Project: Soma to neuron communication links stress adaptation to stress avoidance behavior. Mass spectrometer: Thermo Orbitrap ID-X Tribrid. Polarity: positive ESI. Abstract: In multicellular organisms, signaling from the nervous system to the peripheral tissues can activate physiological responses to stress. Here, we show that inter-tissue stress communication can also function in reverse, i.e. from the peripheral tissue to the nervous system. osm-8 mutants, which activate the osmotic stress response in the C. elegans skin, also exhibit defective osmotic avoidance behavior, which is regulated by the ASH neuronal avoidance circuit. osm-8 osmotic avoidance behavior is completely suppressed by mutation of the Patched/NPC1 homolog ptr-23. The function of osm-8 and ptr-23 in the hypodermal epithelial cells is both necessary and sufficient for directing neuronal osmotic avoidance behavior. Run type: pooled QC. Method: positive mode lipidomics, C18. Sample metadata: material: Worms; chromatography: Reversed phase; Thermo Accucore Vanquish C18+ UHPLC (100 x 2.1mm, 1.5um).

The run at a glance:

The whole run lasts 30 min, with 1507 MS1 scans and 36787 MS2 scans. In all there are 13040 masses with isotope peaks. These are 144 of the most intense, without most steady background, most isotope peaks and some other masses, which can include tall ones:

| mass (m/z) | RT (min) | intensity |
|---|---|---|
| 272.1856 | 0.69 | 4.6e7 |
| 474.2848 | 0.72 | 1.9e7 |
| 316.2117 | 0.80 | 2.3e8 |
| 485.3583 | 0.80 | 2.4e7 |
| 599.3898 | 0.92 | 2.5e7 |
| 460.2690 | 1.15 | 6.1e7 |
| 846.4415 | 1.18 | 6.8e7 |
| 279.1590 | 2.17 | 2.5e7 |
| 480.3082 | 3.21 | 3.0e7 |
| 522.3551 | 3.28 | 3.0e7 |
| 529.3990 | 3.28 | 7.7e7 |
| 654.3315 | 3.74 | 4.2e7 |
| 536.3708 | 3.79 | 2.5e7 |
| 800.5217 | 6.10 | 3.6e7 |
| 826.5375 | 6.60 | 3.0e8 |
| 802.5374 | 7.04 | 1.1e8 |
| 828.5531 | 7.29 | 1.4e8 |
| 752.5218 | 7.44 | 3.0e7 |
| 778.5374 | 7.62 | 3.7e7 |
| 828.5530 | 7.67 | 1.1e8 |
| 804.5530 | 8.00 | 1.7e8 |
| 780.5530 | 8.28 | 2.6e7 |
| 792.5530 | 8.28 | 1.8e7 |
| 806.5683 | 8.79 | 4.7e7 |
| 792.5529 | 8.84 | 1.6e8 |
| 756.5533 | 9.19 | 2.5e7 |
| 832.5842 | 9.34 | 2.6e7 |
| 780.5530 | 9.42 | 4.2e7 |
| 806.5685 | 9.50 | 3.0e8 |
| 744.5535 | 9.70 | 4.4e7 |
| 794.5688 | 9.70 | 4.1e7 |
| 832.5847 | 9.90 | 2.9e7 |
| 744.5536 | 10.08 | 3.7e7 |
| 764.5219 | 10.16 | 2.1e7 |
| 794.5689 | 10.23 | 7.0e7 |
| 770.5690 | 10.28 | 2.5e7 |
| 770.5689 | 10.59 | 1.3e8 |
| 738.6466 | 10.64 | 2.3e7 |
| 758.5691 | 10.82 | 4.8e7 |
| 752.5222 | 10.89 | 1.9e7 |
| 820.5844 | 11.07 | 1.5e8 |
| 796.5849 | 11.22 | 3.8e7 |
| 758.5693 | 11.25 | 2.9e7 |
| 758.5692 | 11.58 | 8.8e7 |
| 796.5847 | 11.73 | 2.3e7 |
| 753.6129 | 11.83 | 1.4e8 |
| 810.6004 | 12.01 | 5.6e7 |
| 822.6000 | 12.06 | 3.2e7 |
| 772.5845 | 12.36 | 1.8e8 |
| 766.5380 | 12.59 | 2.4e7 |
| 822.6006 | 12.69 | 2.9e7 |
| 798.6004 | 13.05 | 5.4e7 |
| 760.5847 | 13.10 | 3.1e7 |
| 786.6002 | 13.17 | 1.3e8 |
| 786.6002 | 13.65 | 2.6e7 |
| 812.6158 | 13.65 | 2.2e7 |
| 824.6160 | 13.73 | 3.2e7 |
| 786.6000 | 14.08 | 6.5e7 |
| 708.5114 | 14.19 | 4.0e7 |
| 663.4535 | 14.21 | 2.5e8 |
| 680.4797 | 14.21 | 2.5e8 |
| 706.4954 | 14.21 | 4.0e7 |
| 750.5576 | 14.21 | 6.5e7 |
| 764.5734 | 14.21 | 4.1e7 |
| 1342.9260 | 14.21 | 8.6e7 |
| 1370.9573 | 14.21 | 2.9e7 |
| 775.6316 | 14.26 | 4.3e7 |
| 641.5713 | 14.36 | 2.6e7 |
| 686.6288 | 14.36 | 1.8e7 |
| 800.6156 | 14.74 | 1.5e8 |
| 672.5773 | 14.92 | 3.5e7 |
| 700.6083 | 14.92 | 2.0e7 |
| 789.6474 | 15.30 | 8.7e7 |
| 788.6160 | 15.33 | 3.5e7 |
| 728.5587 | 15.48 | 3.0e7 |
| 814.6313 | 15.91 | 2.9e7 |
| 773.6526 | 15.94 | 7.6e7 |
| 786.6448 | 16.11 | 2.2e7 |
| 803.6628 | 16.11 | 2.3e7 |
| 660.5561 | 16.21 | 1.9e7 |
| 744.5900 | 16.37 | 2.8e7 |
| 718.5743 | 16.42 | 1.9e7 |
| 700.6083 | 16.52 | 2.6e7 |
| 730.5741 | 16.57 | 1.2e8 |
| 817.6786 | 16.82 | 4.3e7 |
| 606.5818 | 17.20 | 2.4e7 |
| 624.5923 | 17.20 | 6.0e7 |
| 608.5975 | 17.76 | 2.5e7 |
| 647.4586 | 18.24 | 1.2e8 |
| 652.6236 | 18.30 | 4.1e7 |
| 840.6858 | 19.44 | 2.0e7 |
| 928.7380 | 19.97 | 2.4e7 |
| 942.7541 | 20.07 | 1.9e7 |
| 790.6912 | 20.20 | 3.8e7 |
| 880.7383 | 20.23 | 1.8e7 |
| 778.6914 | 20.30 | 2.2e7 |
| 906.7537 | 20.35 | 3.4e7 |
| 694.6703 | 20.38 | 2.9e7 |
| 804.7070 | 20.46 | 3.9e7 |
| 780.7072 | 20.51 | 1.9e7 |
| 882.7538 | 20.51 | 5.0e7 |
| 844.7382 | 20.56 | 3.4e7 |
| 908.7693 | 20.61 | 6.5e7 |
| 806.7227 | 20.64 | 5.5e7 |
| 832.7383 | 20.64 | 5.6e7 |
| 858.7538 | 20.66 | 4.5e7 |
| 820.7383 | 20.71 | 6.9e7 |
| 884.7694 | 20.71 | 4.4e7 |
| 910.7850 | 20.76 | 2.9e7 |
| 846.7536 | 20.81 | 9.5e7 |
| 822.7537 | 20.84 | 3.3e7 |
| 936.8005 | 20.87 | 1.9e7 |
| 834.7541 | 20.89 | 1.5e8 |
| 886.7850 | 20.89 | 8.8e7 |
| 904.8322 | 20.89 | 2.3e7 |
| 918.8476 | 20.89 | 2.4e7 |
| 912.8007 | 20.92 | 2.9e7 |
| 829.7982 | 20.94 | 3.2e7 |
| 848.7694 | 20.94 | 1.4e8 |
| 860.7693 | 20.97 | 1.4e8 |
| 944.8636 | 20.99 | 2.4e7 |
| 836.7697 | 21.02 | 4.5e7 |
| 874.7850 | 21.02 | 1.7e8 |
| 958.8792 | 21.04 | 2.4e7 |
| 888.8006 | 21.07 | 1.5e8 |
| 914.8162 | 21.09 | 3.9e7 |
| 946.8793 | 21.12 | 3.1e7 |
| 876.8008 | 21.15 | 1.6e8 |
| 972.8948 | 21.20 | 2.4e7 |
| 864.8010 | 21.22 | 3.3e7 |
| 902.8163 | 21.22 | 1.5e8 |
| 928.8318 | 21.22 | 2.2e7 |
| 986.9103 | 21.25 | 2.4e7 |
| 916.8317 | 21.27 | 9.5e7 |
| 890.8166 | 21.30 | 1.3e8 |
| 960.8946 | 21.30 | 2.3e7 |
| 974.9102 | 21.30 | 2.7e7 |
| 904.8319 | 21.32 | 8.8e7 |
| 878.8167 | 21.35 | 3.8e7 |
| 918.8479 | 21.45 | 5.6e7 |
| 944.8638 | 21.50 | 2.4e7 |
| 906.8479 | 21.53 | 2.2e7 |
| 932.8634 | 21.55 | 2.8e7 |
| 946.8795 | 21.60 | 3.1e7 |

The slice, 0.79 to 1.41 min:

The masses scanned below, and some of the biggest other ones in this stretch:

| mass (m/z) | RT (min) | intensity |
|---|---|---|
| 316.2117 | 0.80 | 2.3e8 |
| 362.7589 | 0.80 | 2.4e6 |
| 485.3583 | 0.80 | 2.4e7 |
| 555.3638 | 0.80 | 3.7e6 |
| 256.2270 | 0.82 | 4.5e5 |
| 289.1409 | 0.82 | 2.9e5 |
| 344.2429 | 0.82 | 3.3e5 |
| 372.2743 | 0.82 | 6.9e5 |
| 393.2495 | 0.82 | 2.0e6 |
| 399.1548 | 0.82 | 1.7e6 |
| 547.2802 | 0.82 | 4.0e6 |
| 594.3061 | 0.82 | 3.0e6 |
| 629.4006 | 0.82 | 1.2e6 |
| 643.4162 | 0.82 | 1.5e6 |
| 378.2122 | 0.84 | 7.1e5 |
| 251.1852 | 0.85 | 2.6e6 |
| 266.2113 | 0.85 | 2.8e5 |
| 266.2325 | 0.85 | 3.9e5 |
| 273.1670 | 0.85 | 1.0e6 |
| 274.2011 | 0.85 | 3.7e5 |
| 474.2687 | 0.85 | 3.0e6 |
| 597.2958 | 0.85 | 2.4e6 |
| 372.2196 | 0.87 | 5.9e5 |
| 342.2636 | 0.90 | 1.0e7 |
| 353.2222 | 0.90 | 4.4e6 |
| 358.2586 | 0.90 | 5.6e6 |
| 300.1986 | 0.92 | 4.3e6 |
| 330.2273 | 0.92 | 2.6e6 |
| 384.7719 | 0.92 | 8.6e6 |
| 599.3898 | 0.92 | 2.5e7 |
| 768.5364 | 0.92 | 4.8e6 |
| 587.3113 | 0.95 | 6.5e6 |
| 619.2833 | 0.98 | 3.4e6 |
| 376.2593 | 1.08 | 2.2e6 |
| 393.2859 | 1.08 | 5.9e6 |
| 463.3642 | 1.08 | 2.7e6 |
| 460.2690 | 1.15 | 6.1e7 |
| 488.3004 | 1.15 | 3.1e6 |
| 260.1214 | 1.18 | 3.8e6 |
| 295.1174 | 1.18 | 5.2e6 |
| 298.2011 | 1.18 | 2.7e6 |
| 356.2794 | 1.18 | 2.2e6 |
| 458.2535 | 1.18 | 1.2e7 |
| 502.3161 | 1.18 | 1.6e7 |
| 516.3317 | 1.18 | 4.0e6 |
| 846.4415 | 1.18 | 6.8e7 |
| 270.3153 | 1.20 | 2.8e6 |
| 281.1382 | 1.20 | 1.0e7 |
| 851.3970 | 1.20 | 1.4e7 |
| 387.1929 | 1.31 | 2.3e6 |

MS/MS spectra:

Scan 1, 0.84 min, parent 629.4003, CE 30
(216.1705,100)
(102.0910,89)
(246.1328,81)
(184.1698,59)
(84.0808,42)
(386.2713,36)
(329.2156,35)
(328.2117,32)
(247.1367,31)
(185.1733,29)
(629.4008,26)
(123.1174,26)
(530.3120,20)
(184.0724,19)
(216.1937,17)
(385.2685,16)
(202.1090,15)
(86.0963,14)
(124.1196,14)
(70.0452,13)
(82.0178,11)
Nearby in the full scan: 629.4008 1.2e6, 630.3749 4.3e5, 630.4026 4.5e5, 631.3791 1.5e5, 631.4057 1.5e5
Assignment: Small ions: 102.0910 C5H12NO+, 86.0963 C5H12N+, 84.0808 C5H10N+. Often a marker: 84.0808 (lysine or pipecolate immonium); isomers are possible. No confident formula. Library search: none.

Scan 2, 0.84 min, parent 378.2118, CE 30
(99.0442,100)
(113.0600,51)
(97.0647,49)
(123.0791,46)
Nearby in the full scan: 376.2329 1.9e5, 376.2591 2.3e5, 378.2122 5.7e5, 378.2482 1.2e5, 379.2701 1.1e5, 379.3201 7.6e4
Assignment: Likely formula C17H28O8 ([M+NH4]+, ion C17H32NO8+). A better scan would help confirm this. Confidence 0.86.
Candidates for C17H28O8 [M+NH4]+, with the chance of each: C(OCC(COCC1CO1)(COCC1CO1)COCC1CO1)C1CO1: 0.34 | CCC(=O)OCC(COC(=O)CC)(COC(=O)CC)COC(=O)CC: 0.05 | other: 0.61
Annotated peaks: 113.0600: C6H9O2+ | 99.0442: C5H7O2+ | 97.0647: C6H9O+

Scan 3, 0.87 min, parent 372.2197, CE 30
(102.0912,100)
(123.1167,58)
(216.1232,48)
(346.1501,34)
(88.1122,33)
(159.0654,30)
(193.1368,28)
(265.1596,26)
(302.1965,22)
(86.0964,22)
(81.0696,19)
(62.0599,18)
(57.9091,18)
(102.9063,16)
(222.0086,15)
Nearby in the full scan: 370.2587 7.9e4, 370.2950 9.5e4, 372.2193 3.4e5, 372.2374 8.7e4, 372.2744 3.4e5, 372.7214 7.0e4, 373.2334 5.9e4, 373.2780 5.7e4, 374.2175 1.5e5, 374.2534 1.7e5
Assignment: Small ions: 123.1167 C9H15+, 102.0912 C5H12NO+, 88.1122 C5H14N+, 86.0964 C5H12N+, 81.0696 C6H9+, 62.0599 C2H8NO+. Often a marker: 86.0964 (leucine or isoleucine immonium); isomers are possible. Candidate ion formulas, none certain: C19H34NO4S+ 0.23. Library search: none. The spectrum may be mixed.

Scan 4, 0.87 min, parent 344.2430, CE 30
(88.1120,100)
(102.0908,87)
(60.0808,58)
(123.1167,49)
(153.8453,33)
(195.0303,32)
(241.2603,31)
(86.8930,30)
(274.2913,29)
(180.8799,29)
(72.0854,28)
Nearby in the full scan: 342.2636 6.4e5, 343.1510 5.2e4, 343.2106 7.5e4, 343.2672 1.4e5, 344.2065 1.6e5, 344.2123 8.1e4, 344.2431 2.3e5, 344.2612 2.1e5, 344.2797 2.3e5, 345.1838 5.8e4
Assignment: Best ion formula, uncertain: C18H34NO5+. Confidence 0.65. The spectrum may be mixed.
Annotated peaks: 123.1167: C9H15+ | 102.0908: C5H12NO+ | 88.1120: C5H14N+ | 60.0808: C3H10N+

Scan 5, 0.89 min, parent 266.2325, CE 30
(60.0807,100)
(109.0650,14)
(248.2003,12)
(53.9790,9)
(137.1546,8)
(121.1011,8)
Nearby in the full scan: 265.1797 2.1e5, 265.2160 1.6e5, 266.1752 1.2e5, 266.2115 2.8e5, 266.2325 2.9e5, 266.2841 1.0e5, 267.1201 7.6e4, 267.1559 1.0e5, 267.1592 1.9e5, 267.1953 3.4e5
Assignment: Small ions: 60.0807 C3H10N+. No confident formula. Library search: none. The spectrum may be mixed.

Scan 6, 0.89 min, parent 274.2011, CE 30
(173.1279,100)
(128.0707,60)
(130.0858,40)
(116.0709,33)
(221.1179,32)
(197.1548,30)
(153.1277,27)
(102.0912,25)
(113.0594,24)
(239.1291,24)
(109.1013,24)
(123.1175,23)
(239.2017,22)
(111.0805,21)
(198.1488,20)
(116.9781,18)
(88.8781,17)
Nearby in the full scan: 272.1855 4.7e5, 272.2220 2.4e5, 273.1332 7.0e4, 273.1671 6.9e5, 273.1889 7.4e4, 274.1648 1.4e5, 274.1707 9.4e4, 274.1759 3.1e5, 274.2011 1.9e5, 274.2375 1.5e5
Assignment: Best ion formula, uncertain: C14H28NO4+. A better scan would help confirm this. Confidence 0.75. The spectrum may be mixed.
Annotated peaks: 198.1488: C11H20NO2+ (C3H8O2 lost) | 153.1277: C10H17O+ | 130.0858: C6H12NO2+ | 128.0707: C6H10NO2+ | 123.1175: C9H15+ | 116.0709: C5H10NO2+ | 113.0594: C6H9O2+ | 111.0805: C7H11O+ | 109.1013: C8H13+ | 102.0912: C5H12NO+

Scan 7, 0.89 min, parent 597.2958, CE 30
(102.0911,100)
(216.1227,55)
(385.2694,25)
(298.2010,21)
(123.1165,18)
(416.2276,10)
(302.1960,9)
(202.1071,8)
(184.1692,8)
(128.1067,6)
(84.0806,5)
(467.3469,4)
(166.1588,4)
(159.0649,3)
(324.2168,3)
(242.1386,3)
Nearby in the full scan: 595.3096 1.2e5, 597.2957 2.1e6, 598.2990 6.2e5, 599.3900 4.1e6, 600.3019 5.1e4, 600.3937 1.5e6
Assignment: Candidate ion formulas, none certain: C36H41N2O6+ 0.54. If right, neutral C36H40N2O6, [M+H]+. If C36H41N2O6+: assigned product ions: 302.1960 C15H28NO5+, 298.2010 C16H28NO4+, 216.1227 C10H18NO4+, 202.1071 C9H16NO4+, 184.1692 C11H22NO+, 128.1067 C7H14NO+, 123.1165 C9H15+, 102.0911 C5H12NO+, 84.0806 C5H10N+. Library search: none.

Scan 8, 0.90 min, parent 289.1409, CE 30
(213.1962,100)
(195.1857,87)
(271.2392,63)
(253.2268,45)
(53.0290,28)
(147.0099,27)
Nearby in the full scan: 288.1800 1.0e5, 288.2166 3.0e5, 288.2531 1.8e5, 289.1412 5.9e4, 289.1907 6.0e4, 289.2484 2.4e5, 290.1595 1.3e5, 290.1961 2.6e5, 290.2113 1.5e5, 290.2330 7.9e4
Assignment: Best ion formula, uncertain: C12H26KO5+. Another ion of the same compound would help confirm this. Much of the strong signal is not assigned to this ion. The spectrum may be mixed.

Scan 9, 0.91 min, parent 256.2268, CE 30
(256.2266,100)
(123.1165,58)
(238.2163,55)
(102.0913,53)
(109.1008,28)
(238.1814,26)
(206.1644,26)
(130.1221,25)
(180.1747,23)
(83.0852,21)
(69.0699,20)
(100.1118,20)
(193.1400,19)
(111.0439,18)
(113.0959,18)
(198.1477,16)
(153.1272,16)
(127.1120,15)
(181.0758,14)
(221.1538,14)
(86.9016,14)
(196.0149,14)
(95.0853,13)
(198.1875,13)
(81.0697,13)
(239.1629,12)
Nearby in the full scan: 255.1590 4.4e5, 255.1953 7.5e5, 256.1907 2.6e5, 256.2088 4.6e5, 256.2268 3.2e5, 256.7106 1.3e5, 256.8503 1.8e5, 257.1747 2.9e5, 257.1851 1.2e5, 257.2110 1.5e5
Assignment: The ion is C15H30NO2+. Confidence 0.99.
Annotated peaks: 256.2266: C15H30NO2+ (precursor) | 238.2163: C15H28NO+ (H2O lost) | 198.1477: C11H20NO2+ (C4H10 lost) | 180.1747: C12H22N+ (C3H8O2 lost) | 153.1272: C10H17O+ | 130.1221: C7H16NO+ | 127.1120: C8H15O+ | 123.1165: C9H15+ | 113.0959: C7H13O+ | 111.0439: C6H7O2+ | 109.1008: C8H13+ | 102.0913: C5H12NO+ | 100.1118: C6H14N+ | 95.0853: C7H11+ | 83.0852: C6H11+ | 81.0697: C6H9+ | 69.0699: C5H9+

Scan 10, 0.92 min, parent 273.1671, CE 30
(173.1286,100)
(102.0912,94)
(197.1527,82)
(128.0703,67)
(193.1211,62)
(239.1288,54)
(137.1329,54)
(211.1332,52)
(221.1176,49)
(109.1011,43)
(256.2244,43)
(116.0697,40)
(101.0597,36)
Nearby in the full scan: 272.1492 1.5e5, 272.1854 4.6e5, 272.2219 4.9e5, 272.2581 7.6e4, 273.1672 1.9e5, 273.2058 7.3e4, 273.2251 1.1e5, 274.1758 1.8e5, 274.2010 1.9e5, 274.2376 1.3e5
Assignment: Appears at about the same time as scan 8, and together they fit one molecule, C12H26O5, as [M+K]+ there and [M+Na]+ here. So this ion is probably C12H26NaO5+.

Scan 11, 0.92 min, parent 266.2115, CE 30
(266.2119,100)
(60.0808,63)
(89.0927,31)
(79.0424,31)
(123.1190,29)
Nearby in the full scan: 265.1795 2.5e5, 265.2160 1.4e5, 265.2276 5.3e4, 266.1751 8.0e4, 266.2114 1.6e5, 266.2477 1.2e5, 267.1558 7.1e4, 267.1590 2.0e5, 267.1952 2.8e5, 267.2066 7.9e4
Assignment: The ion is C16H28NO2+. A better scan would help confirm this. Confidence 0.96. The spectrum may be mixed.
Annotated peaks: 266.2119: C16H28NO2+ (precursor) | 79.0424: C5H5N+• | 60.0808: C3H10N+

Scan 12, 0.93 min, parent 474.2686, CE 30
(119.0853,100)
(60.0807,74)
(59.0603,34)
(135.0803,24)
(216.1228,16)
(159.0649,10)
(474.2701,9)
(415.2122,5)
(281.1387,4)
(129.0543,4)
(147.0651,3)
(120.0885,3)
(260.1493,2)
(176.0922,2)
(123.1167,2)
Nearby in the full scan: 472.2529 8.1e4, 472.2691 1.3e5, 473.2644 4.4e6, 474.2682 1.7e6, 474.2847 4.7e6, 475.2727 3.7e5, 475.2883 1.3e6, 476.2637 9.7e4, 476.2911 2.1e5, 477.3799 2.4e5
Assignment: Small ions: 159.0649 C7H11O4+, 135.0803 C9H11O+, 119.0853 C9H11+, 60.0807 C3H10N+, 59.0603 C2H7N2+. Candidate ion formulas, none certain: C22H37N5NaO5+ 0.18. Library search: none. The spectrum may be mixed.

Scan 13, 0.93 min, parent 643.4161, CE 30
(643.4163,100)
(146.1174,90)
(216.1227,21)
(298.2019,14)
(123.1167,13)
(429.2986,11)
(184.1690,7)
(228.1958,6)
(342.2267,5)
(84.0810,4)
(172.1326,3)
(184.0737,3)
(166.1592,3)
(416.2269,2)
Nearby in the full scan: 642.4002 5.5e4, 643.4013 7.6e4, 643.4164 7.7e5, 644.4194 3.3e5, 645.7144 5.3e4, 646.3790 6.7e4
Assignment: Best ion formula, uncertain: C33H59N2O10+. Confidence 0.55.
Annotated peaks: 643.4163: C33H59N2O10+ (precursor) | 342.2267: C18H32NO5+ | 228.1958: C13H26NO2+ | 216.1227: C10H18NO4+ | 184.1690: C11H22NO+ | 146.1174: C7H16NO2+ | 123.1167: C9H15+ | 84.0810: C5H10N+

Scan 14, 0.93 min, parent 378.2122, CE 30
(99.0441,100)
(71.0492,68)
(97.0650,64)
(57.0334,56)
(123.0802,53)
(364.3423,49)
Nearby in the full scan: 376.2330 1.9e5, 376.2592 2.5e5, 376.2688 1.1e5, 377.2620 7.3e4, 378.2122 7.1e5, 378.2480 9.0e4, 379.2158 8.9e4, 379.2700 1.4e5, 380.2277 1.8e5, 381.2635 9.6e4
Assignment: The ion is C17H32NO8+. A better scan would help confirm this. Confidence 0.96.
Annotated peaks: 123.0802: C8H11O+ | 99.0441: C5H7O2+ | 97.0650: C6H9O+ | 71.0492: C4H7O+ | 57.0334: C3H5O+

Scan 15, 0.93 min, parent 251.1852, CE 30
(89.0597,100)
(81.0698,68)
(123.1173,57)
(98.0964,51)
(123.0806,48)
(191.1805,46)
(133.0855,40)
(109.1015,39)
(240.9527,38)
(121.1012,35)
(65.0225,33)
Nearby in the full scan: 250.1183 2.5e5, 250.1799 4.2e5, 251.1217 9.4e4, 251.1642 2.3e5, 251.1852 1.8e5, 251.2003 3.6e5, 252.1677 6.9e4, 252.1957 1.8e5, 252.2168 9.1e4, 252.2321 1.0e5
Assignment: Appears at about the same time as scan 8, and the two masses fit one molecule, C12H26O5, as [M+K]+ there and [M+H]+ here. So this ion is probably C12H27O5+.
Annotated peaks: 133.0855: C6H13O3+ | 123.1173: C9H15+ | 123.0806: C8H11O+ | 121.1012: C9H13+ | 109.1015: C8H13+ | 89.0597: C4H9O2+ | 81.0698: C6H9+ | 65.0225: CH5O3+

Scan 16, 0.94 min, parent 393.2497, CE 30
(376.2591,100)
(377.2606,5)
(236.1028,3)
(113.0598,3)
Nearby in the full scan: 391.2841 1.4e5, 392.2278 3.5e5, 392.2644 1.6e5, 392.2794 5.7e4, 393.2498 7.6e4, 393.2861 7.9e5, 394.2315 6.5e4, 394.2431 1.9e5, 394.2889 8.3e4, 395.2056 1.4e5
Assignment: The ion is C20H33N4O4+. A better scan would help confirm this. Much of the strong signal is not assigned to this ion. The spectrum may be mixed.

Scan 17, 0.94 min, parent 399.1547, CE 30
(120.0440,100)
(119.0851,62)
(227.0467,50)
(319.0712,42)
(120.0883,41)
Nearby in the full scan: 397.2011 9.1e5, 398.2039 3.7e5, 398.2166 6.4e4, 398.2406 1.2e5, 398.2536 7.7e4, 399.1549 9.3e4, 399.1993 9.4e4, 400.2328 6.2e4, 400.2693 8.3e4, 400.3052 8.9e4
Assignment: [M+H]+ of C21H22N2O6; best candidate, uncertain: Nc1ccccc1C(=O)OCC1OC(n2ccc3ccccc32)C(O)C(O)C1O. A better scan would help confirm this. Confidence 0.59. The spectrum may be mixed.
Candidates for C21H22N2O6 [M+H]+, with the chance of each: Nc1ccccc1C(=O)OCC1OC(n2ccc3ccccc32)C(O)C(O)C1O: 0.59 | other: 0.41
Annotated peaks: 319.0712: C18H11N2O4+ | 120.0440: C7H6NO+ | 119.0851: C9H11+

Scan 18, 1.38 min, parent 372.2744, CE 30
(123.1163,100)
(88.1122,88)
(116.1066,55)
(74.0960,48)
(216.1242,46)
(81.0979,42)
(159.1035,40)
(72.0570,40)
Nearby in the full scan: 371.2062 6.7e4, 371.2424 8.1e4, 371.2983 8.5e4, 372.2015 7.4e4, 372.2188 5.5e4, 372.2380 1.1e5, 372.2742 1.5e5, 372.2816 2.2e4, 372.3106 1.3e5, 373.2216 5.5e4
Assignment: Best ion formula, uncertain: C20H38NO5+. Confidence 0.66. The spectrum may be mixed.
Annotated peaks: 159.1035: C11H13N+• | 123.1163: C9H15+ | 116.1066: C6H14NO+ | 88.1122: C5H14N+ | 74.0960: C4H12N+

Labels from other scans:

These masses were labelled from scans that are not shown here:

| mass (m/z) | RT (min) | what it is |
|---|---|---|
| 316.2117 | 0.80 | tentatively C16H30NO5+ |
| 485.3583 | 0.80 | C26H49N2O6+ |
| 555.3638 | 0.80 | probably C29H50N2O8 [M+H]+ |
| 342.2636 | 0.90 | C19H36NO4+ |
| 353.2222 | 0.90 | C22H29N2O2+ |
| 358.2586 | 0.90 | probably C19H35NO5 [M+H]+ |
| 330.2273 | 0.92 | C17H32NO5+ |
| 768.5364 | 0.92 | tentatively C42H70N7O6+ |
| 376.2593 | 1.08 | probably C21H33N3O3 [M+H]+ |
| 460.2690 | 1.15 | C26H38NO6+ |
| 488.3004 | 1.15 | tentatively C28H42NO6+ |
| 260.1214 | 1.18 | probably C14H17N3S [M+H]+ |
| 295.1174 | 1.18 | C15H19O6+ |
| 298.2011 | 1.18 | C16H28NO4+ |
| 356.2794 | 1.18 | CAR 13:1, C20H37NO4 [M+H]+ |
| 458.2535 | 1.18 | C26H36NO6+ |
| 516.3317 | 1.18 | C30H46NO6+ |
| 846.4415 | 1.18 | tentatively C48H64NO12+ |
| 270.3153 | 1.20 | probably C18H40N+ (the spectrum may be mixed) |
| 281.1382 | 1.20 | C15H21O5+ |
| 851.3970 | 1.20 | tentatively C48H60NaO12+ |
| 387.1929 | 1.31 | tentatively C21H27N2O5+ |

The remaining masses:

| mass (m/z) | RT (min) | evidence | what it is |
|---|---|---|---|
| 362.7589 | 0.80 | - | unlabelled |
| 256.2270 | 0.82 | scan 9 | C15H30NO2+ |
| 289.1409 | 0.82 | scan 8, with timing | probably [M+K]+ of the molecule that gives 251.1852 (tentatively C12H26O5) |
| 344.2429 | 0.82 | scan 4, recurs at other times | tentatively C18H34NO5+ (the spectrum may be mixed) (perhaps background, or a peak's tail) |
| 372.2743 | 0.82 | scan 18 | tentatively C20H38NO5+ (the spectrum may be mixed) |
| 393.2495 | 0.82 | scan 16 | probably C20H33N4O4+ (the spectrum may be mixed) |
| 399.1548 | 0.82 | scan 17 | tentatively Nc1ccccc1C(=O)OCC1OC(n2ccc3ccccc32)C(O)C(O)C1O, C21H22N2O6 [M+H]+ (the spectrum may be mixed) |
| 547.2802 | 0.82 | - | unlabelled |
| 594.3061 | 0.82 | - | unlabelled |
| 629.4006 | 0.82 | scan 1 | unlabelled |
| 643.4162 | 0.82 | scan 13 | tentatively C33H59N2O10+ |
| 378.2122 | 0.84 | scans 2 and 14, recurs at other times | probably C17H28O8 [M+NH4]+ (perhaps background, or a peak's tail) |
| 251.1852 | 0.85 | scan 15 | tentatively C12H27O5+ (the spectrum may be mixed), which with 273.1670 and 289.1409 fits [M+H]+ of C12H26O5 |
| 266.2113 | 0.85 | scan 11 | probably C16H28NO2+ (the spectrum may be mixed) |
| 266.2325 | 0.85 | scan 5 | unlabelled |
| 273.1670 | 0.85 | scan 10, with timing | probably [M+Na]+ of the molecule that gives 251.1852 (tentatively C12H26O5) |
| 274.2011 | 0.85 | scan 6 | tentatively C14H28NO4+ (the spectrum may be mixed) |
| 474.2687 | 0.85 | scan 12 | unlabelled |
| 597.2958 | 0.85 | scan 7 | unlabelled |
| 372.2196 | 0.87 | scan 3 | unlabelled |
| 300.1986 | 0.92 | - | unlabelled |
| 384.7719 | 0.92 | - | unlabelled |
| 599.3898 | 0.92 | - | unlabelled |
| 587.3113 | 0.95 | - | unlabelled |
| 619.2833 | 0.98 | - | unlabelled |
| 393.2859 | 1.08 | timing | probably [M+NH4]+ of the molecule that gives 376.2593 (C21H33N3O3) |
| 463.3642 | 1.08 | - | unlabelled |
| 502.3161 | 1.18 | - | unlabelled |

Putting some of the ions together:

- At 0.85 min, 3 masses probably come from one molecule, C12H26O5: 251.1852 [M+H]+, 273.1670 [M+Na]+ and 289.1409 [M+K]+.
- At 1.08 min, 2 masses probably come from one molecule, C21H33N3O3: 376.2593 [M+H]+ and 393.2859 [M+NH4]+.